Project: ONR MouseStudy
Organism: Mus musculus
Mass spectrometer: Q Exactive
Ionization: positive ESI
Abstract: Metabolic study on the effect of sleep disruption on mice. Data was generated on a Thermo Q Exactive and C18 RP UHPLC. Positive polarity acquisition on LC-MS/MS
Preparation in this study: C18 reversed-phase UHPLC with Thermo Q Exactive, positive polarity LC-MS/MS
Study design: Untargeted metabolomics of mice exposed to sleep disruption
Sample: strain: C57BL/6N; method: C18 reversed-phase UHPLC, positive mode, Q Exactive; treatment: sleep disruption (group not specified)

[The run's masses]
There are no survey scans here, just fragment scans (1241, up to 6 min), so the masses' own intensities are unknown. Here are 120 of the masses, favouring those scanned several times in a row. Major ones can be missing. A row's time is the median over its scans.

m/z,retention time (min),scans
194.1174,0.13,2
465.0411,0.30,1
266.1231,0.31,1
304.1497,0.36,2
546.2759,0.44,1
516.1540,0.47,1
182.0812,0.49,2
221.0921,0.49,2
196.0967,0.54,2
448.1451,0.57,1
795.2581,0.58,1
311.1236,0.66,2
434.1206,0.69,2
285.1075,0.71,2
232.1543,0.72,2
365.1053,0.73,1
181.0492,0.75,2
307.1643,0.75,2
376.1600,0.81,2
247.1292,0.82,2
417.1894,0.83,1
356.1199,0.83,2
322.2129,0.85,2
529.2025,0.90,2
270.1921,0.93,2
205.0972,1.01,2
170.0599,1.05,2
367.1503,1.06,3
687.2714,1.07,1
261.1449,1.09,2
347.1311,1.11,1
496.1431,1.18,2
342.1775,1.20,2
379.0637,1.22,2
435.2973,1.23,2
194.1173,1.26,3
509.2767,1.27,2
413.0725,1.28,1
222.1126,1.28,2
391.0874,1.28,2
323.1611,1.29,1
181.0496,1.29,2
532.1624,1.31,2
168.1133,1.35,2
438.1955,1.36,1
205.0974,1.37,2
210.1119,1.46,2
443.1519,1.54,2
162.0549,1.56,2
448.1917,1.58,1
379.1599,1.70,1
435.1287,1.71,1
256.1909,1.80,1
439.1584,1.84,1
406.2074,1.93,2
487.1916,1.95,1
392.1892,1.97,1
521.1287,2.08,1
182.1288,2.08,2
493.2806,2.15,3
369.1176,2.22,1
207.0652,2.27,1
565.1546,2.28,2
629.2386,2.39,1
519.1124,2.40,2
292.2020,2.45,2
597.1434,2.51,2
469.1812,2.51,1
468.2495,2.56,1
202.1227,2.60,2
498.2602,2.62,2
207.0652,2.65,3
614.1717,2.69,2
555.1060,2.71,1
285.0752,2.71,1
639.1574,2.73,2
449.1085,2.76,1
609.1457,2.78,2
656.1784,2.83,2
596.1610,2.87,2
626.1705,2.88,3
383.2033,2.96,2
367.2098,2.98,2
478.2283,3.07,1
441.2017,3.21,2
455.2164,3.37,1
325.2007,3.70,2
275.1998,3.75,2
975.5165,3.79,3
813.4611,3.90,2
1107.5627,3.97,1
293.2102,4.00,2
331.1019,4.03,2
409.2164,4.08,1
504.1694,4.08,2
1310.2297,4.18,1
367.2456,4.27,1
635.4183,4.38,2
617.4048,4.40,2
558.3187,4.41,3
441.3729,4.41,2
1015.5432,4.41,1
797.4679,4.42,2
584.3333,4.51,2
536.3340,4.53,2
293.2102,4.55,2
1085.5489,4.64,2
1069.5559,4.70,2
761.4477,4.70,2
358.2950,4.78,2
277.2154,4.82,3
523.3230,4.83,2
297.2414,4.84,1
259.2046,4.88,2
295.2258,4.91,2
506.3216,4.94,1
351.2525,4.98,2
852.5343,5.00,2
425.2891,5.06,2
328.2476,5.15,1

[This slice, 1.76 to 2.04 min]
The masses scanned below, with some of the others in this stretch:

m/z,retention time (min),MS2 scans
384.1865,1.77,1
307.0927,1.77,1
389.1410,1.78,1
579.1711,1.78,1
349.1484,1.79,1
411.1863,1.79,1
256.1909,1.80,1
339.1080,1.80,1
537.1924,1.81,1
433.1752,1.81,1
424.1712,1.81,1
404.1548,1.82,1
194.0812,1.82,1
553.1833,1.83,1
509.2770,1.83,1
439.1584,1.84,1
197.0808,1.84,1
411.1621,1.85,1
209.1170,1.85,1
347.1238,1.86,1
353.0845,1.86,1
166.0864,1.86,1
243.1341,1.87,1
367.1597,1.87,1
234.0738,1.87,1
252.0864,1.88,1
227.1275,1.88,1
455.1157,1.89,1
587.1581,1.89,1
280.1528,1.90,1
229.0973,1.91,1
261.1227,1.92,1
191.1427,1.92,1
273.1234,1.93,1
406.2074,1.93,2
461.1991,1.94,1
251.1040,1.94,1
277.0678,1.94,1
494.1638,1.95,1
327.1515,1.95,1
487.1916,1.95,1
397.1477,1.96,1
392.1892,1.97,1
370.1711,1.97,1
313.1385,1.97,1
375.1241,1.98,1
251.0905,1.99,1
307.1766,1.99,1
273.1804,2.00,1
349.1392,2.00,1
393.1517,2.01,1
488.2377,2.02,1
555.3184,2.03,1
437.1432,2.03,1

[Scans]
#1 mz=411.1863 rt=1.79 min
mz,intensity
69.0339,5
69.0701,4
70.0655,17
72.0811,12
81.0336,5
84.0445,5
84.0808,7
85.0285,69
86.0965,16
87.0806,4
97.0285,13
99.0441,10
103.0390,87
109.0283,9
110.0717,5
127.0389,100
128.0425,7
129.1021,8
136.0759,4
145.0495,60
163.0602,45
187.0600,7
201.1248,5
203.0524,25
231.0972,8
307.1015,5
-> Fragments with one fitting formula: 103.0390 C4H7O3+, 86.0965 C5H12N+, 85.0285 C4H5O2+, 84.0808 C5H10N+, 72.0811 C4H10N+, 70.0655 C4H8N+, 69.0339 C4H5O+.

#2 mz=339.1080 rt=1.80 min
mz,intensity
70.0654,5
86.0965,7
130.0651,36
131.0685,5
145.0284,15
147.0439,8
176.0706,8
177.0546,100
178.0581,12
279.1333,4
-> [M+H-H2O]+ of C16H20O9; a weak lead is COc1cc(C=CC(=O)OC2C(O)OC(CO)C(O)C2O)ccc1O or something close to it.
Peak formulas, by exact mass: 145.0284 = C9H5O2+; 147.0439 = C9H7O2+; 177.0546 = C10H9O3+

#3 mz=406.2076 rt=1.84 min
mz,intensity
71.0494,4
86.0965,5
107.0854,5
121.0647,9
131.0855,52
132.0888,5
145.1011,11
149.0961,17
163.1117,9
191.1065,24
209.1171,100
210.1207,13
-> Ion C18H32NO9+, likely [M+NH4]+ of C18H28O9; structure open. Likely class: Fatty Acyls.
Possible structures for C18H28O9 [M+NH4]+ (probability): 0.14 CC=CC(CC1C(=O)CCC1CC(=O)O)OC1OC(CO)C(O)C(O)C1O; 0.14 beta-Glucopyranosyl-11-hydroxyjasmonic acid, CC(C=CCC1C(=O)CCC1CC(=O)O)OC1OC(CO)C(O)C(O)C1O; 0.09 O=C(O)CC1CCC(=O)C1CCC=CCOC1OC(CO)C(O)C(O)C1O; 0.05 O=C(O)CC1CCC(=O)C1CC=CCCOC1C(CO)OC(O)C(O)C1O; 0.58 none of these
Peak formulas, by exact mass: 71.0494 = C4H7O+; 107.0854 = C8H11+; 121.0647 = C8H9O+; 131.0855 = C10H11+; 145.1011 = C11H13+; 149.0961 = C10H13O+; 163.1117 = C11H15O+; 191.1065 = C12H15O2+; 209.1171 = C12H17O3+

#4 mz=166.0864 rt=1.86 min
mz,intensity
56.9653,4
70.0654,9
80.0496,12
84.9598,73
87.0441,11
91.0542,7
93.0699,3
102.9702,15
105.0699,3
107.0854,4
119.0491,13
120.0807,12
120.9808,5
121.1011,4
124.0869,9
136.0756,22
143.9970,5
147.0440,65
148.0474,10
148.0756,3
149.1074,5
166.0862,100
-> Ion C9H12NO2+, likely [M+H]+ of C9H11NO2; structure open.

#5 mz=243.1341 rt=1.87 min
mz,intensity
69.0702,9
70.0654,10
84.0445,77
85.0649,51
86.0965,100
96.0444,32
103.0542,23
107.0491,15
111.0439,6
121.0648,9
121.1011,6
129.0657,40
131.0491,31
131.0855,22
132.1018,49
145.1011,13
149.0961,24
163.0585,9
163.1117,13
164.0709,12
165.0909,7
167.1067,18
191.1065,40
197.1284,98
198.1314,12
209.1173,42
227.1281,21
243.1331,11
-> Best ion formula, uncertain: C11H19N2O4+.
Peak formulas, by exact mass: 69.0702 = C5H9+; 70.0654 = C4H8N+; 84.0445 = C4H6NO+; 85.0649 = C5H9O+; 86.0965 = C5H12N+; 96.0444 = C5H6NO+; 103.0542 = C8H7+; 107.0491 = C7H7O+; 111.0439 = C6H7O2+; 121.0648 = C8H9O+; 121.1011 = C9H13+; 129.0657 = C5H9N2O2+; 131.0491 = C9H7O+; 131.0855 = C10H11+; 132.1018 = C6H14NO2+; 149.0961 = C10H13O+ loss of CH6N2O3; 164.0709 = C9H10NO2+; 165.0909 = C10H13O2+ loss of CH6N2O2; 167.1067 = C10H15O2+ loss of CH4N2O2; 197.1284 = C10H17N2O2+ loss of CH2O2; 243.1331 = C11H19N2O4+ precursor

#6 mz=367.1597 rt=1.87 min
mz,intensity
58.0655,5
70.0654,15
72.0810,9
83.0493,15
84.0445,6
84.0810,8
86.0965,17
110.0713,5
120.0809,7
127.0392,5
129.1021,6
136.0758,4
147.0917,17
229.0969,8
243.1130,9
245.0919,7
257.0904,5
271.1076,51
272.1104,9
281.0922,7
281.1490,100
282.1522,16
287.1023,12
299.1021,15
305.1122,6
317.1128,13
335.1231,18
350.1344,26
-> Best ion formula, uncertain: C16H23N4O6+. This scan alone may not settle the call.
Peak formulas, by exact mass: 58.0655 = C3H8N+; 70.0654 = C4H8N+; 72.0810 = C4H10N+; 83.0493 = C5H7O+; 84.0445 = C4H6NO+; 84.0810 = C5H10N+; 86.0965 = C5H12N+; 110.0713 = C5H8N3+; 120.0809 = C8H10N+; 127.0392 = C6H7O3+; 129.1021 = C6H13N2O+; 136.0758 = C8H10NO+; 147.0917 = C9H11N2+; 229.0969 = C13H13N2O2+; 243.1130 = C14H15N2O2+; 245.0919 = C13H13N2O3+; 257.0904 = C14H13N2O3+; 271.1076 = C15H15N2O3+; 281.1490 = C14H21N2O4+ loss of C2H2N2O2; 287.1023 = C15H15N2O4+; 305.1122 = C15H17N2O5+ loss of CH6N2O; 350.1344 = C16H20N3O6+ loss of NH3

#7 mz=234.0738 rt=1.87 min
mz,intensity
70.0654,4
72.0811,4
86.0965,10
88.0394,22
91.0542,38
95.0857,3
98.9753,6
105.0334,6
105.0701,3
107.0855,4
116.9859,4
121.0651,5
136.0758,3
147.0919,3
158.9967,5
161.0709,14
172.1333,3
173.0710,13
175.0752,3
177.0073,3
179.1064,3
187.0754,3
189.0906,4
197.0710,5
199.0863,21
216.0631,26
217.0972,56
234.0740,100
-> Composition C10H13NNaO4+; not identified further. This ion alone may not settle the call.

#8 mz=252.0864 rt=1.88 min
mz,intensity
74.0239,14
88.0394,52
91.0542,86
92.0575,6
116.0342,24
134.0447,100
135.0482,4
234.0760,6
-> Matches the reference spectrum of Phenylacetylaspartic acid. Formula C12H13NO5, ion [M+H]+, structure c1cccc(CC(=O)NC(CC(=O)O)C(=O)O)c1.
Peak formulas, by exact mass: 74.0239 = C2H4NO2+; 88.0394 = C3H6NO2+; 91.0542 = C7H7+ benzyl/tropylium; 116.0342 = C4H6NO3+; 134.0447 = C4H8NO4+; 234.0760 = C12H12NO4+ loss of H2O

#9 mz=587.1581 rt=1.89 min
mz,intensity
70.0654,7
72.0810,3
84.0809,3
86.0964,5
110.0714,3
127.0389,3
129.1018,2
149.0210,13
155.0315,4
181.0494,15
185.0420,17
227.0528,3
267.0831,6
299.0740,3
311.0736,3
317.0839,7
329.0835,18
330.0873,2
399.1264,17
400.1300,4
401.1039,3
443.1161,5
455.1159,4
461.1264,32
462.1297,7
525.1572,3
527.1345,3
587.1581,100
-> Mass differences fit C5H8O4 to 455.1159. Fragments with one fitting formula: 86.0964 C5H12N+, 84.0809 C5H10N+, 72.0810 C4H10N+, 70.0654 C4H8N+.

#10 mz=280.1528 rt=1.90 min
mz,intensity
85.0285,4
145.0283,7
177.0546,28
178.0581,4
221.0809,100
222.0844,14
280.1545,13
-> Likely Feruloylcholine, COc1cc(C=CC(=O)OCC[N+](C)(C)C)ccc1O (C15H22NO4, [M]+). Likely class: Cinnamic acids and derivatives.
Possible structures for C15H22NO4 [M]+ (probability): 0.74 Feruloylcholine, COc1cc(C=CC(=O)OCC[N+](C)(C)C)ccc1O; 0.05 COc1ccc(C=CC(=O)OCC[N+](C)(C)C)cc1O; 0.21 none of these
Peak formulas, by exact mass: 85.0285 = C4H5O2+; 145.0283 = C9H5O2+; 177.0546 = C10H9O3+ feruloyl acylium; 221.0809 = C12H13O4+ loss of C3H9N; 280.1545 = C15H22NO4+ precursor

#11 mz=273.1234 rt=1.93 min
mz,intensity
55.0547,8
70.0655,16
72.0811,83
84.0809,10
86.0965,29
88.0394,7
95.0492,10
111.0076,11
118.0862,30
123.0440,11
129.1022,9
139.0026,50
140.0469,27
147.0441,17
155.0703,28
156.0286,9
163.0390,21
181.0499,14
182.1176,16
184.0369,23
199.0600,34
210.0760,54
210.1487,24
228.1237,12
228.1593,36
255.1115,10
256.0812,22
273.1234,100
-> Ion C15H17N2O3+, likely [M+H]+ of C15H16N2O3; structure open. This scan alone may not settle the call.
Peak formulas, by exact mass: 55.0547 = C4H7+; 70.0655 = C4H8N+; 72.0811 = C4H10N+; 84.0809 = C5H10N+; 86.0965 = C5H12N+; 88.0394 = C3H6NO2+; 95.0492 = C6H7O+; 111.0076 = C5H3O3+; 118.0862 = C5H12NO2+; 123.0440 = C7H7O2+; 140.0469 = C7H8O3+•; 147.0441 = C9H7O2+; 155.0703 = C8H11O3+; 163.0390 = C9H7O3+; 255.1115 = C15H15N2O2+ loss of H2O; 273.1234 = C15H17N2O3+ precursor

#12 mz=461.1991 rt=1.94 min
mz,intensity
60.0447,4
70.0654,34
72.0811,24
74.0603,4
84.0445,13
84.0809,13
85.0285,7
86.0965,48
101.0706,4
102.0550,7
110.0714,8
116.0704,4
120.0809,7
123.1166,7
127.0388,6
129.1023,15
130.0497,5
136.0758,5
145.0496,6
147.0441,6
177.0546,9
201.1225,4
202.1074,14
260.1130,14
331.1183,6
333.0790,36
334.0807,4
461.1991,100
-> Fragments with one fitting formula: 130.0497 C5H8NO3+, 123.1166 C9H15+, 120.0809 C8H10N+, 116.0704 C5H10NO2+, 102.0550 C4H8NO2+, 101.0706 C4H9N2O+, 86.0965 C5H12N+, 85.0285 C4H5O2+, 84.0809 C5H10N+, 84.0445 C4H6NO+, 74.0603 C3H8NO+, 72.0811 C4H10N+, 70.0654 C4H8N+, 60.0447 C2H6NO+.

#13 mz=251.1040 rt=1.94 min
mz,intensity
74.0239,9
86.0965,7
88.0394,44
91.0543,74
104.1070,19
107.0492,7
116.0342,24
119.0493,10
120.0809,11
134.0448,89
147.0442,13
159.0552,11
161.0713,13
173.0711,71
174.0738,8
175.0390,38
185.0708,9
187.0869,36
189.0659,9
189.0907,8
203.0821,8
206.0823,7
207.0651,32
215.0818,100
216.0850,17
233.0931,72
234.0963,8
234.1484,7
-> Ion C12H15N2O4+, likely [M+H]+ of C12H14N2O4; structure open.
Peak formulas, by exact mass: 74.0239 = C2H4NO2+; 88.0394 = C3H6NO2+; 91.0543 = C7H7+; 107.0492 = C7H7O+; 116.0342 = C4H6NO3+; 119.0493 = C8H7O+; 120.0809 = C8H10N+; 134.0448 = C4H8NO4+; 147.0442 = C9H7O2+; 159.0552 = C9H7N2O+ loss of C3H8O3; 161.0713 = C9H9N2O+ loss of C3H6O3; 173.0711 = C10H9N2O+ loss of C2H6O3; 175.0390 = C10H7O3+ loss of C2H8N2O; 185.0708 = C11H9N2O+; 187.0869 = C11H11N2O+ loss of CH2O2 + H2O; 189.0659 = C10H9N2O2+ loss of C2H6O2; 203.0821 = C11H11N2O2+ loss of CH4O2; 206.0823 = C11H12NO3+ loss of CH3NO; 207.0651 = C11H11O4+ loss of CH4N2; 215.0818 = C12H11N2O2+ loss of 2 H2O; 233.0931 = C12H13N2O3+ loss of H2O

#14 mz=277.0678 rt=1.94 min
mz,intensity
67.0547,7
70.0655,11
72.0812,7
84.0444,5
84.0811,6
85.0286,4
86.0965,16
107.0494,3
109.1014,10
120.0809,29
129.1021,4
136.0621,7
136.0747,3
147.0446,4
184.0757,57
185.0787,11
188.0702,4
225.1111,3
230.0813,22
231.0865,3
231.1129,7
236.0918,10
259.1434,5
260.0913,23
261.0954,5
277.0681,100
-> Fragments with one fitting formula: 109.1014 C8H13+, 107.0494 C7H7O+, 86.0965 C5H12N+, 85.0286 C4H5O2+, 84.0444 C4H6NO+, 72.0812 C4H10N+, 70.0655 C4H8N+, 67.0547 C5H7+.

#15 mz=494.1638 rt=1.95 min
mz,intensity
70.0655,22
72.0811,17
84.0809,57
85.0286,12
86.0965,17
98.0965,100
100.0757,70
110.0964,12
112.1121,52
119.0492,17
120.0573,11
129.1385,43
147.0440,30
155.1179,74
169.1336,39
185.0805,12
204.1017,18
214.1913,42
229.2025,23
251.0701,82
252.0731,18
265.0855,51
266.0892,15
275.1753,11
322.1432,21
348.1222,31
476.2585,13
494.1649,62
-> Fragments with one fitting formula: 129.1385 C7H17N2+, 112.1121 C7H14N+, 110.0964 C7H12N+, 98.0965 C6H12N+, 86.0965 C5H12N+, 85.0286 C4H5O2+, 84.0809 C5H10N+, 72.0811 C4H10N+, 70.0655 C4H8N+.

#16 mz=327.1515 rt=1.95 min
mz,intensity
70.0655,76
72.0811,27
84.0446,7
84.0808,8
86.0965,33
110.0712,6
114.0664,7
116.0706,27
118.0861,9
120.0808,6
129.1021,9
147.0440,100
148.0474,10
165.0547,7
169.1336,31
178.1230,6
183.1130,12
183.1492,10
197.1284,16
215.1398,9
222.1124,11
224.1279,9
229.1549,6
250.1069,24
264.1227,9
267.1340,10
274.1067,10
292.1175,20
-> Fragments with one fitting formula: 120.0808 C8H10N+, 118.0861 C5H12NO2+, 116.0706 C5H10NO2+, 86.0965 C5H12N+, 84.0808 C5H10N+, 84.0446 C4H6NO+, 72.0811 C4H10N+, 70.0655 C4H8N+.

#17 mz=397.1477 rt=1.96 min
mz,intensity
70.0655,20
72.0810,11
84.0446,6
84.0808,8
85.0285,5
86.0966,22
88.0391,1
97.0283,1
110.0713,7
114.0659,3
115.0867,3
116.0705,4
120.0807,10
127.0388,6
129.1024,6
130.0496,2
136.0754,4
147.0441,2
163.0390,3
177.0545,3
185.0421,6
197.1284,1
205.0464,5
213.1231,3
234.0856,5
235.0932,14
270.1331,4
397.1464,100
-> Fragments with one fitting formula: 130.0496 C5H8NO3+, 120.0807 C8H10N+, 116.0705 C5H10NO2+, 115.0867 C5H11N2O+, 114.0659 C4H8N3O+, 88.0391 C3H6NO2+, 86.0966 C5H12N+, 85.0285 C4H5O2+, 84.0808 C5H10N+, 84.0446 C4H6NO+, 72.0810 C4H10N+, 70.0655 C4H8N+.

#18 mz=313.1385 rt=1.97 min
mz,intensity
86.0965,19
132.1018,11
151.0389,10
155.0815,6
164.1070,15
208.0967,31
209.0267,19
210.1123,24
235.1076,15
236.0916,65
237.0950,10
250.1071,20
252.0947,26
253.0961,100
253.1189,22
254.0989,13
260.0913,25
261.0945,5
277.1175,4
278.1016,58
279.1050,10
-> Best ion formula, uncertain: C14H21N2O6+. This scan alone may not settle the call.
Peak formulas, by exact mass: 86.0965 = C5H12N+; 132.1018 = C6H14NO2+; 151.0389 = C8H7O3+; 155.0815 = C7H11N2O2+; 164.1070 = C10H14NO+; 208.0967 = C11H14NO3+; 210.1123 = C11H16NO3+; 235.1076 = C12H15N2O3+ loss of C2H6O3; 236.0916 = C12H14NO4+ loss of C2H7NO2; 250.1071 = C13H16NO4+ loss of CH5NO2; 253.0961 = C12H15NO5+•; 253.1189 = C12H17N2O4+ loss of C2H4O2; 260.0913 = C14H14NO4+ loss of 2 H2O + NH3; 277.1175 = C14H17N2O4+ loss of 2 H2O; 278.1016 = C14H16NO5+ loss of H2O + NH3

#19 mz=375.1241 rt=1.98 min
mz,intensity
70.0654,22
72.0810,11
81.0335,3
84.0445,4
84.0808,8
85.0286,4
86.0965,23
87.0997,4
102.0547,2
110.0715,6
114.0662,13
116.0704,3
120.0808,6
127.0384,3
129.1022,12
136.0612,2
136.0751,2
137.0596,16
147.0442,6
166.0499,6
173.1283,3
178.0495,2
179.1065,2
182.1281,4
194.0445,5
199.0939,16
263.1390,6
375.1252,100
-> Fragments with one fitting formula: 120.0808 C8H10N+, 116.0704 C5H10NO2+, 102.0547 C4H8NO2+, 86.0965 C5H12N+, 85.0286 C4H5O2+, 84.0808 C5H10N+, 84.0445 C4H6NO+, 72.0810 C4H10N+, 70.0654 C4H8N+.

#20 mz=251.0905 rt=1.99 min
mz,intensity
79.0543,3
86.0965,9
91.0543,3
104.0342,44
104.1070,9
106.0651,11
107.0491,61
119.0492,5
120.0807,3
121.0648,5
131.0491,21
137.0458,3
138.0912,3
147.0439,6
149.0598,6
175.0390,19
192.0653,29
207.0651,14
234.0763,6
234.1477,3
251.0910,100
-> Fragments with one fitting formula: 106.0651 C7H8N+, 104.1070 C5H14NO+, 104.0342 C3H6NO3+, 86.0965 C5H12N+.

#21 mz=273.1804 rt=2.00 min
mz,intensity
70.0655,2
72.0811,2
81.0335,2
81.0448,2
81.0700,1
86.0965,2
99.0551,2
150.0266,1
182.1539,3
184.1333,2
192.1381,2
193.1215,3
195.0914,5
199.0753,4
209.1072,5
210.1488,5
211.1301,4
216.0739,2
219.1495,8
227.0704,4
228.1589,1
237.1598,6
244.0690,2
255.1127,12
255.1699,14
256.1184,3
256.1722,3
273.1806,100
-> Best ion formula, uncertain: C13H25N2O4+. This scan alone may not settle the call.
Peak formulas, by exact mass: 70.0655 = C4H8N+; 72.0811 = C4H10N+; 81.0335 = C5H5O+; 81.0448 = C4H5N2+; 81.0700 = C6H9+; 86.0965 = C5H12N+; 99.0551 = C4H7N2O+; 182.1539 = C11H20NO+ loss of C2H5NO3; 184.1333 = C10H18NO2+ loss of C3H7NO2; 192.1381 = C12H18NO+; 193.1215 = C12H17O2+; 210.1488 = C12H20NO2+ loss of CH5NO2; 219.1495 = C13H19N2O+ loss of 3 H2O; 228.1589 = C12H22NO3+ loss of CH3NO; 237.1598 = C13H21N2O2+ loss of 2 H2O; 255.1699 = C13H23N2O3+ loss of H2O; 273.1806 = C13H25N2O4+ precursor

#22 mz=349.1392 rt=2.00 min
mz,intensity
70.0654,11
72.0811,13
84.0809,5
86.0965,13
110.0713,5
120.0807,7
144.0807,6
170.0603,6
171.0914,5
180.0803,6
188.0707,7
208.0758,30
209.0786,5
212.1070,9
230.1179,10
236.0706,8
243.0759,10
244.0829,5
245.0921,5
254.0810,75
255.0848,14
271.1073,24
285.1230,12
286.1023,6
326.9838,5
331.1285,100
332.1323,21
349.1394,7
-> Mass differences fit H2O to 331.1285, CH2O2 + H2O to 285.1230. Ranked ion formulas (unconfirmed): C17H21N2O6+, score 0.86. The first would be C17H20N2O6 as [M+H]+. Assuming C17H21N2O6+: fragments: 331.1285 C17H19N2O5+, 285.1230 C16H17N2O3+, 271.1073 C15H15N2O3+, 254.0810 C15H12NO3+, 245.0921 C13H13N2O3+, 244.0829 C10H14NO6+, 243.0759 C13H11N2O3+, 236.0706 C15H10NO2+, 230.1179 C14H16NO2+, 212.1070 C14H14NO+, 208.0758 C14H10NO+, 188.0707 C11H10NO2+, 180.0803 C13H10N+, 171.0914 C11H11N2+, 170.0603 C11H8NO+, 144.0807 C10H10N+, 120.0807 C8H10N+, 86.0965 C5H12N+, 84.0809 C5H10N+, 72.0811 C4H10N+, 70.0654 C4H8N+.

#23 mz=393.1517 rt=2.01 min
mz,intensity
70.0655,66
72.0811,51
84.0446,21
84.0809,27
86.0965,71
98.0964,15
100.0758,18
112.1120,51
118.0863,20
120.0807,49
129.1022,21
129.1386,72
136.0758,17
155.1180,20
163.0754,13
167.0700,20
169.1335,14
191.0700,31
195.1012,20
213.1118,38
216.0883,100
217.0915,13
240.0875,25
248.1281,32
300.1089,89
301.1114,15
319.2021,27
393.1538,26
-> [M+H]+ of C16H20N6O6; best candidate, uncertain: COC(=O)NC(C(=O)OC)C(O)Cc1c(C)nc2n(C)c3nc[nH]c3c(=O)n12. Likely class: Carboxylic acids and derivatives. This scan alone may not settle the call.
Possible structures for C16H20N6O6 [M+H]+ (probability): 0.57 COC(=O)NC(C(=O)OC)C(O)Cc1c(C)nc2n(C)c3nc[nH]c3c(=O)n12; 0.43 none of these
Peak formulas, by exact mass: 70.0655 = C4H8N+; 72.0811 = C4H10N+; 84.0446 = C4H6NO+; 84.0809 = C5H10N+; 86.0965 = C5H12N+; 98.0964 = C6H12N+; 100.0758 = C5H10NO+; 112.1120 = C7H14N+; 118.0863 = C5H12NO2+; 120.0807 = C8H10N+; 129.1022 = C6H13N2O+; 136.0758 = C8H10NO+; 155.1180 = C8H15N2O+; 163.0754 = C10H11O2+; 167.0700 = C9H11O3+; 169.1335 = C9H17N2O+; 191.0700 = C11H11O3+; 195.1012 = C11H15O3+; 213.1118 = C11H17O4+; 216.0883 = C10H10N5O+; 300.1089 = C14H14N5O3+ loss of C2H7NO3; 393.1538 = C16H21N6O6+ precursor

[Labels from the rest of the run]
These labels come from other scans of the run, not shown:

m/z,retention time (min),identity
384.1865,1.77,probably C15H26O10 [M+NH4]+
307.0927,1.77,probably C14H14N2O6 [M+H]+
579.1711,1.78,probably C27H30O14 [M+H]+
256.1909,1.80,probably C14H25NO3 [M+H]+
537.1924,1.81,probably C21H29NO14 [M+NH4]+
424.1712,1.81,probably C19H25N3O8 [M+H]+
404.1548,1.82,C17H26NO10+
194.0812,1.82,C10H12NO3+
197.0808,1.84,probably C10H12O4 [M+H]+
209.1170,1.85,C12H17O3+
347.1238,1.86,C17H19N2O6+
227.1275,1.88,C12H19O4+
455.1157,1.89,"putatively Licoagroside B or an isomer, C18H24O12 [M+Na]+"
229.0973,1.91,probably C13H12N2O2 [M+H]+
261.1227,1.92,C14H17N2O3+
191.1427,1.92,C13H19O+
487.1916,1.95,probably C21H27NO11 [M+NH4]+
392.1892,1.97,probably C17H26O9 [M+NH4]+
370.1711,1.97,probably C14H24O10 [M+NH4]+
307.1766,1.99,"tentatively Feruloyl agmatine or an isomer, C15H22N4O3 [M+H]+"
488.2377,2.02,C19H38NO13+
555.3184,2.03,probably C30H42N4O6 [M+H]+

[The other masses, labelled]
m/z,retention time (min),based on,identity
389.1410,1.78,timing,probably [M+Na]+ of the molecule that gives 384.1865 (C15H26O10)
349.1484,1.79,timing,probably [M+H-H2O]+ of the molecule that gives 384.1865 (C15H26O10)
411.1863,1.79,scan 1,unassigned
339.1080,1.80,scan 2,"tentatively COc1cc(C=CC(=O)OC2C(O)OC(CO)C(O)C2O)ccc1O or an isomer, C16H20O9 [M+H-H2O]+"
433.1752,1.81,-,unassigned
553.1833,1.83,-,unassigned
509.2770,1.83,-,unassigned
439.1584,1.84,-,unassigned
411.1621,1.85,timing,probably [M+Na]+ of the molecule that gives 406.2074 (C18H28O9)
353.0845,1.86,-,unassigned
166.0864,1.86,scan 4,probably C9H11NO2 [M+H]+
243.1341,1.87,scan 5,tentatively C11H19N2O4+
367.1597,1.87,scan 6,tentatively C16H23N4O6+
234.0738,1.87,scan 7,probably C10H13NNaO4+
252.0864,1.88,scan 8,"putatively Phenylacetylaspartic acid, C12H13NO5 [M+H]+"
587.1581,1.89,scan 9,unassigned
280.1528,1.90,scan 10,"likely Feruloylcholine, C15H22NO4 [M]+"
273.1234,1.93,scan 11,probably C15H16N2O3 [M+H]+
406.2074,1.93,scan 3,probably C18H28O9 [M+NH4]+
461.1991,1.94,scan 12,unassigned
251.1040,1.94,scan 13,probably C12H14N2O4 [M+H]+
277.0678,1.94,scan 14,unassigned
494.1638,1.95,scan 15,unassigned
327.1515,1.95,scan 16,unassigned
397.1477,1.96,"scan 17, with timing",probably [M+Na]+ of the molecule that gives 392.1892 (C17H26O9)
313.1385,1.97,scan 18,tentatively C14H21N2O6+
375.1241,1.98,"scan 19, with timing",probably [M+Na]+ of the molecule that gives 370.1711 (C14H24O10)
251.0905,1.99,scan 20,unassigned
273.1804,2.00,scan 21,tentatively C13H25N2O4+
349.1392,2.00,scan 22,unassigned
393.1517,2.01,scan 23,"tentatively COC(=O)NC(C(=O)OC)C(O)Cc1c(C)nc2n(C)c3nc[nH]c3c(=O)n12, C16H20N6O6 [M+H]+"
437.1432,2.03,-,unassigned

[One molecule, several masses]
- At 1.77 min, 3 masses probably come from one molecule, C15H26O10: 384.1865 [M+NH4]+, 389.1410 [M+Na]+ and 349.1484 [M+H-H2O]+.
- At 1.93 min, 2 masses probably come from one molecule, C18H28O9: 406.2074 [M+NH4]+ and 411.1621 [M+Na]+.
- At 1.97 min, 2 masses probably come from one molecule, C17H26O9: 392.1892 [M+NH4]+ and 397.1477 [M+Na]+.
- At 1.97 min, 2 masses probably come from one molecule, C14H24O10: 370.1711 [M+NH4]+ and 375.1241 [M+Na]+.